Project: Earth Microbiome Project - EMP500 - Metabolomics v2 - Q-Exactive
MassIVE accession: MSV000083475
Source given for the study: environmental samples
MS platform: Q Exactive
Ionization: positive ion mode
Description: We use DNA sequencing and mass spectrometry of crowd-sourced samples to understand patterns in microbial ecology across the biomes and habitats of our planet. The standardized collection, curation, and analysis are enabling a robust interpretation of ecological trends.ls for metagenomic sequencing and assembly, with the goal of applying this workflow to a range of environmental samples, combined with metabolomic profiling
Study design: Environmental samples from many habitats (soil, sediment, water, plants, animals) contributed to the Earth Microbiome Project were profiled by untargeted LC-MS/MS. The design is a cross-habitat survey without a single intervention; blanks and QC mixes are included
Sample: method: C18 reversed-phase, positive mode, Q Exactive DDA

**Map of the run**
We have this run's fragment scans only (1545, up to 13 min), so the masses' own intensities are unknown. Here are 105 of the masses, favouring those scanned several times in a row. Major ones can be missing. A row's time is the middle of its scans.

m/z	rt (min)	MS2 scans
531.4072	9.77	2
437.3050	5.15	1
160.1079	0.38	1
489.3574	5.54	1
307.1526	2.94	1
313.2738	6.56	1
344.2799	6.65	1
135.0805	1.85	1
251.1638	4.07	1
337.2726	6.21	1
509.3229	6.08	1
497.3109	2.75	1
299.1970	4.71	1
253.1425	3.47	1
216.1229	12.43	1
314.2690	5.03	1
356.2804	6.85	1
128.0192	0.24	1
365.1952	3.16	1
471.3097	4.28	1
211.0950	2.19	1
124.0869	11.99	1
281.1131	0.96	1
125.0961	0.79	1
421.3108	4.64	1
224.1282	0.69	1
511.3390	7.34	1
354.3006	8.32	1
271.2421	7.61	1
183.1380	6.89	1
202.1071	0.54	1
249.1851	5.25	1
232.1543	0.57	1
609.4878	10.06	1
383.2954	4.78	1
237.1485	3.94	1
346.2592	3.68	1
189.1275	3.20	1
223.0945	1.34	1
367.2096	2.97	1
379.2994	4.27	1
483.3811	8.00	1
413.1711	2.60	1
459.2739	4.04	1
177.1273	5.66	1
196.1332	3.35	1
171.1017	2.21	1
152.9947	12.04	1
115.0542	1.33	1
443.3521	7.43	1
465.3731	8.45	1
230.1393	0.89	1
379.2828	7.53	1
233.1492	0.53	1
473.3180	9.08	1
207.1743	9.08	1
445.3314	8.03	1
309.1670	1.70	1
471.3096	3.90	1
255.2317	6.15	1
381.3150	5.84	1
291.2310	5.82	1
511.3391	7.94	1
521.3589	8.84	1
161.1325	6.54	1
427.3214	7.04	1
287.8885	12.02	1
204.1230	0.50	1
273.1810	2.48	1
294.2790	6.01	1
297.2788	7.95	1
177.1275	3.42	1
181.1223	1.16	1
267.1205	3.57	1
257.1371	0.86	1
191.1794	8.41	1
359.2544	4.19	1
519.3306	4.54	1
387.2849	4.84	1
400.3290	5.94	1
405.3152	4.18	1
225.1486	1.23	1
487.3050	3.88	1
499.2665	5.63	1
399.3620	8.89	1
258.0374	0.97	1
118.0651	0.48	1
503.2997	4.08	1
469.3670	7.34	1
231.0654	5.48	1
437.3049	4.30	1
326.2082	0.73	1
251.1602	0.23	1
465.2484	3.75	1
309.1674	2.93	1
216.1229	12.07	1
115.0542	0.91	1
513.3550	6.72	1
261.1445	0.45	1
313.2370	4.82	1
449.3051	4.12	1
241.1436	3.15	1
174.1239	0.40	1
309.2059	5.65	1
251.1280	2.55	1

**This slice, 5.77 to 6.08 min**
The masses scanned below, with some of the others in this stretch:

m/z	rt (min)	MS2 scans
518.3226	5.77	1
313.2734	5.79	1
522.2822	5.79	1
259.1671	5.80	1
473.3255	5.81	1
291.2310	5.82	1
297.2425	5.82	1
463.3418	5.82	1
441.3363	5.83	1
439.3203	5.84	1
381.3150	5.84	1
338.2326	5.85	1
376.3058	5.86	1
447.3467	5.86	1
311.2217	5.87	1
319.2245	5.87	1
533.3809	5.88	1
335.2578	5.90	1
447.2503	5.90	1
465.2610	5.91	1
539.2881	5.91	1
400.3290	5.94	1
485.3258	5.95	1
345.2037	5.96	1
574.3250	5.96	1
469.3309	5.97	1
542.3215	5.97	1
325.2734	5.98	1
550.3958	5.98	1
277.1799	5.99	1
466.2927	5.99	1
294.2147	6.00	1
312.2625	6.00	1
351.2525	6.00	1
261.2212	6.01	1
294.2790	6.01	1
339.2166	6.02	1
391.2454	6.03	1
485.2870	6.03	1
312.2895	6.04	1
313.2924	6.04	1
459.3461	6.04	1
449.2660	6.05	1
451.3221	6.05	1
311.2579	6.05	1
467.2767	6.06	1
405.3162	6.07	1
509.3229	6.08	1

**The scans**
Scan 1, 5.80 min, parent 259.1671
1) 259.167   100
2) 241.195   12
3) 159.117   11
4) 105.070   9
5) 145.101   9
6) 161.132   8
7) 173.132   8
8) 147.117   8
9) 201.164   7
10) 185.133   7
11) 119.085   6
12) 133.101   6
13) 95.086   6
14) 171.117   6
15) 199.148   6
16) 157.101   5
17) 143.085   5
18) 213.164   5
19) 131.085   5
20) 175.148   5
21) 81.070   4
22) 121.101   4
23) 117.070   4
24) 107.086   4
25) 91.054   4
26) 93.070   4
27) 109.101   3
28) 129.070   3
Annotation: The ion is C15H24NaO2+. (p = 0.92).
Annotated peaks: 81.070 = C6H9+; 91.054 = C7H7+; 93.070 = C7H9+; 95.086 = C7H11+; 105.070 = C8H9+; 107.086 = C8H11+; 109.101 = C8H13+; 117.070 = C9H9+; 119.085 = C9H11+; 129.070 = C10H9+; 157.101 = C12H13+; 171.117 = C13H15+; 175.148 = C13H19+ loss of C2H5NaO2; 185.133 = C14H17+; 199.148 = C15H19+; 201.164 = C15H21+; 259.167 = precursor

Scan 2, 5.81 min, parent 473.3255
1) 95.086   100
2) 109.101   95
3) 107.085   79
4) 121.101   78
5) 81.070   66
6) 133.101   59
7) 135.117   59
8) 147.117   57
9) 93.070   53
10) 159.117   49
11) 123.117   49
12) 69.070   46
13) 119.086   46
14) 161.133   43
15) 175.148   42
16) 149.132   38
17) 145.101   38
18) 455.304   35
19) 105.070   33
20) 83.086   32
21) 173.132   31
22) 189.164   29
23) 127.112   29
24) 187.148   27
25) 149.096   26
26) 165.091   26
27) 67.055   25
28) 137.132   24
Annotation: Candidate ion formulas, none certain: C29H45O5+, score 0.81. Assuming C29H45O5+: fragments: 189.164 C14H21+, 187.148 C14H19+, 175.148 C13H19+, 165.091 C10H13O2+, 149.096 C10H13O+, 137.132 C10H17+, 127.112 C8H15O+, 119.086 C9H11+, 109.101 C8H13+, 107.085 C8H11+, 105.070 C8H9+, 95.086 C7H11+, 93.070 C7H9+, 83.086 C6H11+, 81.070 C6H9+, 69.070 C5H9+, 67.055 C5H7+. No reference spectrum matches.

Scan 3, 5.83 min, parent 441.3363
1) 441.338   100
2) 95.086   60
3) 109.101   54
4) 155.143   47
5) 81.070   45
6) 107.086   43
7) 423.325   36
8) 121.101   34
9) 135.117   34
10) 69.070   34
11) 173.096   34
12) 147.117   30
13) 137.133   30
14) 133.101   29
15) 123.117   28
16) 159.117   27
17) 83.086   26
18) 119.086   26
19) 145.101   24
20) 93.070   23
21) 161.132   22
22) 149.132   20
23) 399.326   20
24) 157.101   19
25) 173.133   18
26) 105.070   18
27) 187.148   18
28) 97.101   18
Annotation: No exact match. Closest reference: 24-oxocholesterol (LMST01010133), CC(C)C(=O)CCC(C)C1CCC2C3CC=C4CC(O)CCC4(C)C3CCC12C ([M+H-H2O]+ 383.3308), shifted by +58.0055 (+C2H2O2). That gives C29H45O3+. The formula is firmer than the structure.
Annotated peaks: 69.070 = C5H9+; 81.070 = C6H9+; 83.086 = C6H11+; 93.070 = C7H9+; 95.086 = C7H11+; 105.070 = C8H9+; 107.086 = C8H11+; 109.101 = C8H13+; 119.086 = C9H11+; 137.133 = C10H17+; 157.101 = C12H13+; 187.148 = C14H19+; 423.325 = C29H43O2+ loss of H2O; 441.338 = precursor

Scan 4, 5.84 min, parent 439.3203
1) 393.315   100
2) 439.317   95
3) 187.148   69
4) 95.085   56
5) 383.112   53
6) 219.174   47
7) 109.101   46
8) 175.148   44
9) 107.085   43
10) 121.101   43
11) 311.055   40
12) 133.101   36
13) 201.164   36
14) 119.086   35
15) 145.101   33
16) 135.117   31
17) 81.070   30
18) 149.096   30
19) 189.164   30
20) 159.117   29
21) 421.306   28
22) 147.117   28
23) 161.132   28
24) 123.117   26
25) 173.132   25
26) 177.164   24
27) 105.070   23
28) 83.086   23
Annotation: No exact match. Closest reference: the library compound, C=C(C)C1CCC2(C(=O)O)CCC3(C)C(CCC4C5(C)CCC(=O)C(C)(C)C5C(O)CC43C)C12 ([M+H-H2O]+ 453.3363), shifted by -14.0157 (-CH2). That gives C29H43O3+. The scaffold is a hypothesis.
Annotated peaks: 81.070 = C6H9+; 83.086 = C6H11+; 95.085 = C7H11+; 105.070 = C8H9+; 107.085 = C8H11+; 109.101 = C8H13+; 119.086 = C9H11+; 175.148 = C13H19+; 177.164 = C13H21+; 187.148 = C14H19+; 189.164 = C14H21+; 201.164 = C15H21+; 219.174 = C15H23O+; 393.315 = C28H41O+ loss of CH2O2; 439.317 = precursor

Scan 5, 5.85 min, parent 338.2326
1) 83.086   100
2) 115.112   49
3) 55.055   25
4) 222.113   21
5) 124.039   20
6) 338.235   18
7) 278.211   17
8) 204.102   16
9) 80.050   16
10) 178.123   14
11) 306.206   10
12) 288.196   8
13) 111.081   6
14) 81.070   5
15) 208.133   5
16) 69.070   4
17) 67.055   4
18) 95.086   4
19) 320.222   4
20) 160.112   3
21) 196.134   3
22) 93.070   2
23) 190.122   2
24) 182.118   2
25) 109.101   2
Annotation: Ion C19H32NO4+, likely [M+H]+ of C19H31NO4; structure open. (p = 0.98).
Annotated peaks: 55.055 = C4H7+; 67.055 = C5H7+; 69.070 = C5H9+; 80.050 = C5H6N+; 81.070 = C6H9+; 83.086 = C6H11+; 111.081 = C7H11O+; 115.112 = C7H15O+; 124.039 = C6H6NO2+; 178.123 = C11H16NO+; 208.133 = C12H18NO2+; 222.113 = C12H16NO3+; 278.211 = C17H28NO2+ loss of C2H4O2; 288.196 = C18H26NO2+; 306.206 = C18H28NO3+ loss of CH4O; 338.235 = precursor

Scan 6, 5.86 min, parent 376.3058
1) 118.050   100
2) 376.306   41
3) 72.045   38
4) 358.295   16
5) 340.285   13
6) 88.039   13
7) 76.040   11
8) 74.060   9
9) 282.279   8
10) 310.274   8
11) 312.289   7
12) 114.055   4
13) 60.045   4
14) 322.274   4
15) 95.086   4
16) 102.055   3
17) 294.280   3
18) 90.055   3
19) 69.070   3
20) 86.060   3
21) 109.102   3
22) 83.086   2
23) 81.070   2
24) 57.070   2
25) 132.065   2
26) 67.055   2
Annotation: Ion C20H42NO5+, likely [M+H]+ of C20H41NO5; structure open. (p = 1.00). Class: Carboxylic acids and derivatives.
Annotated peaks: 60.045 = C2H6NO+; 72.045 = C3H6NO+; 74.060 = C3H8NO+; 76.040 = C2H6NO2+; 88.039 = C3H6NO2+; 114.055 = C5H8NO2+; 118.050 = C4H8NO3+; 282.279 = C18H36NO+ loss of C2H6O4; 310.274 = C19H36NO2+; 312.289 = C19H38NO2+ loss of CH2O2 + H2O; 322.274 = C20H36NO2+ loss of 3 H2O; 340.285 = C20H38NO3+ loss of 2 H2O; 358.295 = C20H40NO4+ loss of H2O; 376.306 = precursor
Possible structures for C20H41NO5 [M+H]+ (probability): CCCCCCCCCCCCCCC(O)C(O)C(CO)NCC(=O)O (in silico), p=19%; other, p=81%

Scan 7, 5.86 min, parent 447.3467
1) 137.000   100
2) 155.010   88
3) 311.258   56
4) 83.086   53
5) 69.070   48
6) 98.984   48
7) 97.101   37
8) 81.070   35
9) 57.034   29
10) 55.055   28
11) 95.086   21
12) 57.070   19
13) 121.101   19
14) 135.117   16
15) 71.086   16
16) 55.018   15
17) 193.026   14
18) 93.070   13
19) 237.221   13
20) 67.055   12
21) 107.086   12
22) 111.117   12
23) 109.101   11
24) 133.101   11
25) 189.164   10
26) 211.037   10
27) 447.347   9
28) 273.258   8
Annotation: Best ion formula, uncertain: C28H47O4+. (p = 0.69).
Annotated peaks: 55.018 = C3H3O+; 55.055 = C4H7+; 57.034 = C3H5O+; 57.070 = C4H9+; 67.055 = C5H7+; 69.070 = C5H9+; 71.086 = C5H11+; 81.070 = C6H9+; 83.086 = C6H11+; 93.070 = C7H9+; 95.086 = C7H11+; 97.101 = C7H13+; 107.086 = C8H11+; 109.101 = C8H13+; 111.117 = C8H15+; 189.164 = C14H21+; 237.221 = C16H29O+; 273.258 = C20H33+; 311.258 = C19H35O3+; 447.347 = precursor

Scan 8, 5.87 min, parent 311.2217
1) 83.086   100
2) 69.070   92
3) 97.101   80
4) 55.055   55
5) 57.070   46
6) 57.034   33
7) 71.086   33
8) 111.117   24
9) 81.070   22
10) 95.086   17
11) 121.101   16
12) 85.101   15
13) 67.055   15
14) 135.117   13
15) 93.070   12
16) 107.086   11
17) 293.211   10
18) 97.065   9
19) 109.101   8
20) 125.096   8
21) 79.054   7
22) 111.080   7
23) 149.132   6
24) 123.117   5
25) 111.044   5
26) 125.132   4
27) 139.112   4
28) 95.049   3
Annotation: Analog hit: FA 18:2;O | [M+H]+ | delta +13.9793 | +O -H2. That gives C18H30O4 ([M+H]+). The formula is firmer than the structure.
Annotated peaks: 55.055 = C4H7+; 57.070 = C4H9+; 67.055 = C5H7+; 69.070 = C5H9+; 71.086 = C5H11+; 79.054 = C6H7+; 81.070 = C6H9+; 83.086 = C6H11+; 85.101 = C6H13+; 93.070 = C7H9+; 95.049 = C6H7O+; 95.086 = C7H11+; 97.065 = C6H9O+; 97.101 = C7H13+; 107.086 = C8H11+; 109.101 = C8H13+; 111.044 = C6H7O2+; 111.080 = C7H11O+; 111.117 = C8H15+; 125.096 = C8H13O+; 139.112 = C9H15O+; 293.211 = C18H29O3+ loss of H2O

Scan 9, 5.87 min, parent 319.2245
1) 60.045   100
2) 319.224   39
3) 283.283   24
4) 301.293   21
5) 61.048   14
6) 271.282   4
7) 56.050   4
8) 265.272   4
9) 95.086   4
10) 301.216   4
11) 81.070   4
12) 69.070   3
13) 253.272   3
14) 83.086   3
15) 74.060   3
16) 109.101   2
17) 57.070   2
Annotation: Best ion formula, uncertain: C18H32NaO3+. A better scan would help confirm this. Much of the strong signal is not assigned to this ion.

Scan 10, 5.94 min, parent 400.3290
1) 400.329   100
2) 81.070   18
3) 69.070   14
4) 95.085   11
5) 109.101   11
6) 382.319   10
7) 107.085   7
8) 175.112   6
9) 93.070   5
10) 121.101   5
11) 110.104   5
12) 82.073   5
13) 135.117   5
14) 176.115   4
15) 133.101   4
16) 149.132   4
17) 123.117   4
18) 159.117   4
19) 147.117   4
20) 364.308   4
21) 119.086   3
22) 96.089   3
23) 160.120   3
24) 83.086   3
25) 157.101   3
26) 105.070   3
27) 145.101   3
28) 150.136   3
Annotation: The ion is C27H43O2+. (p = 0.97) Class: Steroids and steroid derivatives. The selected precursor is its M+1 isotope peak.

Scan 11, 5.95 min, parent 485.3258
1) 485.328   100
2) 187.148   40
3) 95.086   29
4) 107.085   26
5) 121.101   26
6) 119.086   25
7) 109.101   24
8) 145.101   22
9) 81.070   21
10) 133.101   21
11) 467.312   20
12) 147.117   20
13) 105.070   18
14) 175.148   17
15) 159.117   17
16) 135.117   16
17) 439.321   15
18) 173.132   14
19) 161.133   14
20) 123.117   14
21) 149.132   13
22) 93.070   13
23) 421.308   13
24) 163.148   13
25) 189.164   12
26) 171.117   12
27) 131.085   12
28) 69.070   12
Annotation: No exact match. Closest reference: Asiatic Acid, CC1CCC2(C(=O)O)CCC3(C)C(=CCC4C5(C)CC(O)C(O)C(C)(CO)C5CCC43C)C2C1C ([M+H-H2O]+ 471.3469), shifted by +13.9793 (+O -H2). Ion formula C30H45O5+. Suggests CH2 oxidized to a carbonyl. The link is tentative.
Annotated peaks: 69.070 = C5H9+; 81.070 = C6H9+; 93.070 = C7H9+; 95.086 = C7H11+; 105.070 = C8H9+; 107.085 = C8H11+; 109.101 = C8H13+; 119.086 = C9H11+; 163.148 = C12H19+; 171.117 = C13H15+; 175.148 = C13H19+; 187.148 = C14H19+; 189.164 = C14H21+; 439.321 = C29H43O3+ loss of CH2O2; 485.328 = precursor

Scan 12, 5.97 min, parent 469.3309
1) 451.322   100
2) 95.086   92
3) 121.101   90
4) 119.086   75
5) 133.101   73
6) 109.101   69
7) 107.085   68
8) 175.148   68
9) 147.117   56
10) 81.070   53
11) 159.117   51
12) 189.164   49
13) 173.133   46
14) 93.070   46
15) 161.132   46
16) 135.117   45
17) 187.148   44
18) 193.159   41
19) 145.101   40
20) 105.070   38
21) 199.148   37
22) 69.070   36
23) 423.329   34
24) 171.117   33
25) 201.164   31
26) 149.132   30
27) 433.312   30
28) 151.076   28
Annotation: C30H44O4, [M+H]+: CC1(C(=O)O)CCC2(C)CCC3(C)C(=C2C1)CC(=O)C1C2(C)CCC(=O)C(C)(C)C2CCC13C or an isomer (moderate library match).
Annotated peaks: 69.070 = C5H9+; 81.070 = C6H9+; 93.070 = C7H9+; 95.086 = C7H11+; 105.070 = C8H9+; 107.085 = C8H11+; 109.101 = C8H13+; 119.086 = C9H11+; 171.117 = C13H15+; 175.148 = C13H19+; 187.148 = C14H19+; 189.164 = C14H21+; 199.148 = C15H19+; 451.322 = C30H43O3+ loss of H2O

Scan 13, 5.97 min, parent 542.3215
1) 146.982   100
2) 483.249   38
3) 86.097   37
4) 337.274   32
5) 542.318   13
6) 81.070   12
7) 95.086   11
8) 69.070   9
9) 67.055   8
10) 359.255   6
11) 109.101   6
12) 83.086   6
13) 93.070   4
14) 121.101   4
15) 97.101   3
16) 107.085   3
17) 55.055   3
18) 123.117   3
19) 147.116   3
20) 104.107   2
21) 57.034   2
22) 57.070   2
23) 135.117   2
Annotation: Ion C26H50NNaO7P+, likely [M+Na]+ of C26H50NO7P; structure open. (p = 0.97). Class: Glycerophospholipids.
Annotated peaks: 67.055 = C5H7+; 69.070 = C5H9+; 81.070 = C6H9+; 83.086 = C6H11+; 86.097 = C5H12N+; 95.086 = C7H11+; 109.101 = C8H13+; 146.982 = C2H5NaO4P+; 337.274 = C21H37O3+; 359.255 = C21H36NaO3+; 483.249 = C23H41NaO7P+ loss of C3H9N; 542.318 = precursor

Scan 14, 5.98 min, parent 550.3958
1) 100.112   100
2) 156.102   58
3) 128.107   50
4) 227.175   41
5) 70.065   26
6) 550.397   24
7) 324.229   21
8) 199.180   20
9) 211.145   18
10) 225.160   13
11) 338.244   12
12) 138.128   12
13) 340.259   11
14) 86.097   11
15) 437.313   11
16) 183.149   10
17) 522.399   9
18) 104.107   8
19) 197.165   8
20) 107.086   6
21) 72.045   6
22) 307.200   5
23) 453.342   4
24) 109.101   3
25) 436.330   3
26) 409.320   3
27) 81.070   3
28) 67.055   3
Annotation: Tentatively CCC(C)C1NC(=O)C(C(C)C)NC(=O)C(CC(C)C)N(C)C(=O)C2CCCN2C(=O)C(CC(C)C)NC1=O or a related isomer (C29H51N5O5, [M+H]+). (p = 0.50). Class: Carboxylic acids and derivatives.
Annotated peaks: 70.065 = C4H8N+; 72.045 = C3H6NO+; 86.097 = C5H12N+; 100.112 = C6H14N+; 104.107 = C5H14NO+; 107.086 = C8H11+; 128.107 = C7H14NO+; 138.128 = C9H16N+; 156.102 = C8H14NO2+; 183.149 = C10H19N2O+; 197.165 = C11H21N2O+; 199.180 = C11H23N2O+; 211.145 = C11H19N2O2+; 225.160 = C12H21N2O2+; 227.175 = C12H23N2O2+; 324.229 = C17H30N3O3+; 338.244 = C18H32N3O3+; 340.259 = C18H34N3O3+; 437.313 = C23H41N4O4+; 453.342 = C24H45N4O4+ loss of C5H7NO; 550.397 = precursor

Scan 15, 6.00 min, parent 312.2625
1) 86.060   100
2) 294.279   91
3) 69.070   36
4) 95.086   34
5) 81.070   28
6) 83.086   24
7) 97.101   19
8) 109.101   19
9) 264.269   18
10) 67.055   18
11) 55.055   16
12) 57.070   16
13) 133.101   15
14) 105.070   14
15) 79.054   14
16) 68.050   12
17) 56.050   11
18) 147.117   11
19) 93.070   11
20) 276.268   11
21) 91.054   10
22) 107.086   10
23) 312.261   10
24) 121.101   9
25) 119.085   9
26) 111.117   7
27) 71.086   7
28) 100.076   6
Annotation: Low-mass fragments fit 111.117 C8H15+, 109.101 C8H13+, 107.086 C8H11+, 105.070 C8H9+, 100.076 C5H10NO+, 97.101 C7H13+, 95.086 C7H11+, 93.070 C7H9+, 91.054 C7H7+, 86.060 C4H8NO+, 83.086 C6H11+, 81.070 C6H9+, 79.054 C6H7+, 71.086 C5H11+, 69.070 C5H9+, 68.050 C4H6N+, 67.055 C5H7+, 57.070 C4H9+, 56.050 C3H6N+, 55.055 C4H7+. No formula scored well. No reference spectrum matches.

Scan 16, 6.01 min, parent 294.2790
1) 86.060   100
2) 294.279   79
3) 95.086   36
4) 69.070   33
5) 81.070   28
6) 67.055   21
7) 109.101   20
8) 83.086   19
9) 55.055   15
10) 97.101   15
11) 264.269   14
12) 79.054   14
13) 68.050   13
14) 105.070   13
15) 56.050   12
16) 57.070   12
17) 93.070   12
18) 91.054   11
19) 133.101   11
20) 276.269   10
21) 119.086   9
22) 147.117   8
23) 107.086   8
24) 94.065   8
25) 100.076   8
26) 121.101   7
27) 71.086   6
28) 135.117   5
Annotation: The ion is C19H36NO+. (p = 0.99).
Annotated peaks: 55.055 = C4H7+; 56.050 = C3H6N+; 57.070 = C4H9+; 67.055 = C5H7+; 68.050 = C4H6N+; 69.070 = C5H9+; 71.086 = C5H11+; 79.054 = C6H7+; 81.070 = C6H9+; 83.086 = C6H11+; 86.060 = C4H8NO+; 91.054 = C7H7+; 93.070 = C7H9+; 94.065 = C6H8N+; 95.086 = C7H11+; 97.101 = C7H13+; 100.076 = C5H10NO+; 105.070 = C8H9+; 107.086 = C8H11+; 109.101 = C8H13+; 119.086 = C9H11+; 264.269 = C18H34N+ loss of CH2O; 276.269 = C19H34N+ loss of H2O; 294.279 = precursor

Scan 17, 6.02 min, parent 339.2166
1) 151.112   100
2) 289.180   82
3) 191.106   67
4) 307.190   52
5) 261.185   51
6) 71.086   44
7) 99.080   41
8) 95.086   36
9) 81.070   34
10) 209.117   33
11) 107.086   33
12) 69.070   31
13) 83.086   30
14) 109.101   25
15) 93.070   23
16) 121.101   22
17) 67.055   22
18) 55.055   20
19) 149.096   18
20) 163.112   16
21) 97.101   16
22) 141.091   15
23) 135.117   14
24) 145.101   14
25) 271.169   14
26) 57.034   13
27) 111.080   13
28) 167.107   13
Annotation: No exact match. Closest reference: FA 18:3;O ([M+H]+ 295.2268), shifted by +43.9898 (+CO2). That gives C19H30O5 ([M+H]+). The scaffold is a hypothesis.
Annotated peaks: 55.055 = C4H7+; 57.034 = C3H5O+; 67.055 = C5H7+; 69.070 = C5H9+; 71.086 = C5H11+; 81.070 = C6H9+; 83.086 = C6H11+; 93.070 = C7H9+; 95.086 = C7H11+; 97.101 = C7H13+; 99.080 = C6H11O+; 107.086 = C8H11+; 109.101 = C8H13+; 141.091 = C8H13O2+; 151.112 = C10H15O+; 163.112 = C11H15O+; 167.107 = C10H15O2+; 191.106 = C12H15O2+; 209.117 = C12H17O3+

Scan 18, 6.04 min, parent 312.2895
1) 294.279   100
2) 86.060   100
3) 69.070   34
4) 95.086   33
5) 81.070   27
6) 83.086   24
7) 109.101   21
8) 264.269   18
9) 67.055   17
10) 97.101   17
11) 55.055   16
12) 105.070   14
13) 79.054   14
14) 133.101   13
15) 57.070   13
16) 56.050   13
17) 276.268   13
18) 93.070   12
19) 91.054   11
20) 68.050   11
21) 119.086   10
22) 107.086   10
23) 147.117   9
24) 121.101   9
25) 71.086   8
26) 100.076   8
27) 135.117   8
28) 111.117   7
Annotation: Tentatively the lipid SPB 19:2;O2 (C19H37NO2, [M+H]+). (p = 0.88).
Annotated peaks: 55.055 = C4H7+; 56.050 = C3H6N+; 57.070 = C4H9+; 67.055 = C5H7+; 68.050 = C4H6N+; 69.070 = C5H9+; 71.086 = C5H11+; 79.054 = C6H7+; 81.070 = C6H9+; 83.086 = C6H11+; 86.060 = C4H8NO+; 91.054 = C7H7+; 93.070 = C7H9+; 95.086 = C7H11+; 97.101 = C7H13+; 100.076 = C5H10NO+; 105.070 = C8H9+; 107.086 = C8H11+; 109.101 = C8H13+; 111.117 = C8H15+; 119.086 = C9H11+; 264.269 = C18H34N+ loss of CH4O2; 276.268 = C19H34N+ loss of 2 H2O; 294.279 = C19H36NO+ loss of H2O

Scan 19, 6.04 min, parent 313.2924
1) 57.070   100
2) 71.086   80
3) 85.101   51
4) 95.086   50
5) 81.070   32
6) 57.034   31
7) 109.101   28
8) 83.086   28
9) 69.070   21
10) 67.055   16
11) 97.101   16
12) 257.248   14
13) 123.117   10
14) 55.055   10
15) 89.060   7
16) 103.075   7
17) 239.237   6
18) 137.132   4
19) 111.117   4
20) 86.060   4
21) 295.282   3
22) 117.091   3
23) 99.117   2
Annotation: Low-mass fragments fit 109.101 C8H13+, 103.075 C5H11O2+, 97.101 C7H13+, 95.086 C7H11+, 89.060 C4H9O2+, 85.101 C6H13+, 83.086 C6H11+, 81.070 C6H9+, 71.086 C5H11+, 69.070 C5H9+, 67.055 C5H7+, 57.070 C4H9+, 57.034 C3H5O+. Candidate ion formulas, none certain: C20H41S+, score 0.09. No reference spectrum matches.

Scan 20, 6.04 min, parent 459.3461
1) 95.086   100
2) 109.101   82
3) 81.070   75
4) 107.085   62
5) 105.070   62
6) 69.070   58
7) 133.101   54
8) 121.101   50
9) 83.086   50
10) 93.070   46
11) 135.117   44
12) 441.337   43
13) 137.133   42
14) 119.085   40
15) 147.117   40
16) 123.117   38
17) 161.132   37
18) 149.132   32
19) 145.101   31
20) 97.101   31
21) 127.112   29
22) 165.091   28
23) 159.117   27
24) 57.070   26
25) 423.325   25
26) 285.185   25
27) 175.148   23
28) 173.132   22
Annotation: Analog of Ergosterol peroxide (CC(C)C(C)C=CC(C)C1CCC2C1(C)CCC1C23C=CC2(CC(O)CCC12C)OO3); mass difference +30.0106, +CH2O. That gives C29H46O4 ([M+H]+). The link is tentative.
Annotated peaks: 57.070 = C4H9+; 69.070 = C5H9+; 81.070 = C6H9+; 83.086 = C6H11+; 93.070 = C7H9+; 95.086 = C7H11+; 97.101 = C7H13+; 105.070 = C8H9+; 107.085 = C8H11+; 109.101 = C8H13+; 119.085 = C9H11+; 127.112 = C8H15O+; 137.133 = C10H17+; 165.091 = C10H13O2+; 175.148 = C13H19+; 423.325 = C29H43O2+ loss of 2 H2O; 441.337 = C29H45O3+ loss of H2O

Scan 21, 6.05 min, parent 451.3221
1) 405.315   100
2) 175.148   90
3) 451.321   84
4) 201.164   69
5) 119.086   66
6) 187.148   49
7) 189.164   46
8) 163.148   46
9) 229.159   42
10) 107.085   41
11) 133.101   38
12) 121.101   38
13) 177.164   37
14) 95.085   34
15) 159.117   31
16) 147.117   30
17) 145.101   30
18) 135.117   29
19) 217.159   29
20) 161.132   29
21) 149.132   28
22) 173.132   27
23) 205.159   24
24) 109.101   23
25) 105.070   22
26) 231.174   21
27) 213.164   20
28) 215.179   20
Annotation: The ion is C30H43O3+. (p = 1.00). Class: Prenol lipids.
Annotated peaks: 95.085 = C7H11+; 105.070 = C8H9+; 107.085 = C8H11+; 109.101 = C8H13+; 119.086 = C9H11+; 163.148 = C12H19+; 175.148 = C13H19+; 177.164 = C13H21+; 187.148 = C14H19+; 189.164 = C14H21+; 201.164 = C15H21+; 205.159 = C14H21O+; 213.164 = C16H21+; 215.179 = C16H23+; 217.159 = C15H21O+; 229.159 = C16H21O+; 231.174 = C16H23O+; 405.315 = C29H41O+ loss of CH2O2; 451.321 = precursor

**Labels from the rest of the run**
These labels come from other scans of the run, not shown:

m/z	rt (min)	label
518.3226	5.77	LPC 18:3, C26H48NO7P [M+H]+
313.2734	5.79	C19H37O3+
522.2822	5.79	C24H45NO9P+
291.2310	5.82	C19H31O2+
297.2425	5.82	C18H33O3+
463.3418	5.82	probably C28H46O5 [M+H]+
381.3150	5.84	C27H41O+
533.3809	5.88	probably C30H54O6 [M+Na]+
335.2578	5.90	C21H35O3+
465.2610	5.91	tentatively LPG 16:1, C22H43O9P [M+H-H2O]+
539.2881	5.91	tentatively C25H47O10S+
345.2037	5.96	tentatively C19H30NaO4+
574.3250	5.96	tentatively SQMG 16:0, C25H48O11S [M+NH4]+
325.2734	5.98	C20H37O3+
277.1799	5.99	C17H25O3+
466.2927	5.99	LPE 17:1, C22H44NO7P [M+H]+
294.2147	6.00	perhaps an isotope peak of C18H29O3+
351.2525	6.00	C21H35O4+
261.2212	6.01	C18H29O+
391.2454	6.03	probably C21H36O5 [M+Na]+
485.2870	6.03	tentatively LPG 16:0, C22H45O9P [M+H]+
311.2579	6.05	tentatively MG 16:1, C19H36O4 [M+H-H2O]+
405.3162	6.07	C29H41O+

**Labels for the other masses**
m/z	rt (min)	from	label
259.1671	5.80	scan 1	C15H24NaO2+
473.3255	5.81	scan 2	no label
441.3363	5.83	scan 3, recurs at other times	C29H45O3+ (perhaps background, or a peak's tail)
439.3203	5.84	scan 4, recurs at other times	C29H43O3+ (perhaps background, or a peak's tail)
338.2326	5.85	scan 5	probably C19H31NO4 [M+H]+
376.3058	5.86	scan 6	probably C20H41NO5 [M+H]+
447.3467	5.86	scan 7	tentatively C28H47O4+
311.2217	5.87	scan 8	probably C18H30O4 [M+H]+
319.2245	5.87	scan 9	tentatively C18H32NaO3+ (the spectrum may be mixed)
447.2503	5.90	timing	probably [M+H-2H2O]+ of the molecule that gives 465.2610 (tentatively LPG 16:1)
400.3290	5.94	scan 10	perhaps an isotope peak of C27H43O2+
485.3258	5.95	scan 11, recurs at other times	C30H45O5+ (perhaps background, or a peak's tail)
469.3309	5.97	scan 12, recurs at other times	tentatively CC1(C(=O)O)CCC2(C)CCC3(C)C(=C2C1)CC(=O)C1C2(C)CCC(=O)C(C)(C)C2CCC13C or an isomer, C30H44O4 [M+H]+ (perhaps background, or a peak's tail)
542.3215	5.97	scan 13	probably C26H50NO7P [M+Na]+
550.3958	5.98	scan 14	tentatively CCC(C)C1NC(=O)C(C(C)C)NC(=O)C(CC(C)C)N(C)C(=O)C2CCCN2C(=O)C(CC(C)C)NC1=O or an isomer, C29H51N5O5 [M+H]+
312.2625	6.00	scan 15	no label
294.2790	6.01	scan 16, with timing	probably [M+H-H2O]+ of the molecule that gives 312.2895 (tentatively SPB 19:2;O2)
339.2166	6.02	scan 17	probably C19H30O5 [M+H]+
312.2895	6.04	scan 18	tentatively SPB 19:2;O2, C19H37NO2 [M+H]+
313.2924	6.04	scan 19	no label
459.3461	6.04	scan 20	probably C29H46O4 [M+H]+
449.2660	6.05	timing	probably [M+H-2H2O]+ of the molecule that gives 485.2870 (tentatively LPG 16:0)
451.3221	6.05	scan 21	C30H43O3+
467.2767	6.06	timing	probably [M+H-H2O]+ of the molecule that gives 485.2870 (tentatively LPG 16:0)
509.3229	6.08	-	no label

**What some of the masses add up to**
- At 5.91 min, 2 masses probably come from one molecule, tentatively LPG 16:1 (C22H43O9P): 465.2610 [M+H-H2O]+ and 447.2503 [M+H-2H2O]+.
- At 6.03 min, 3 masses probably come from one molecule, tentatively LPG 16:0 (C22H45O9P): 485.2870 [M+H]+, 467.2767 [M+H-H2O]+ and 449.2660 [M+H-2H2O]+.
- At 6.04 min, 2 masses probably come from one molecule, tentatively SPB 19:2;O2 (C19H37NO2): 312.2895 [M+H]+ and 294.2790 [M+H-H2O]+.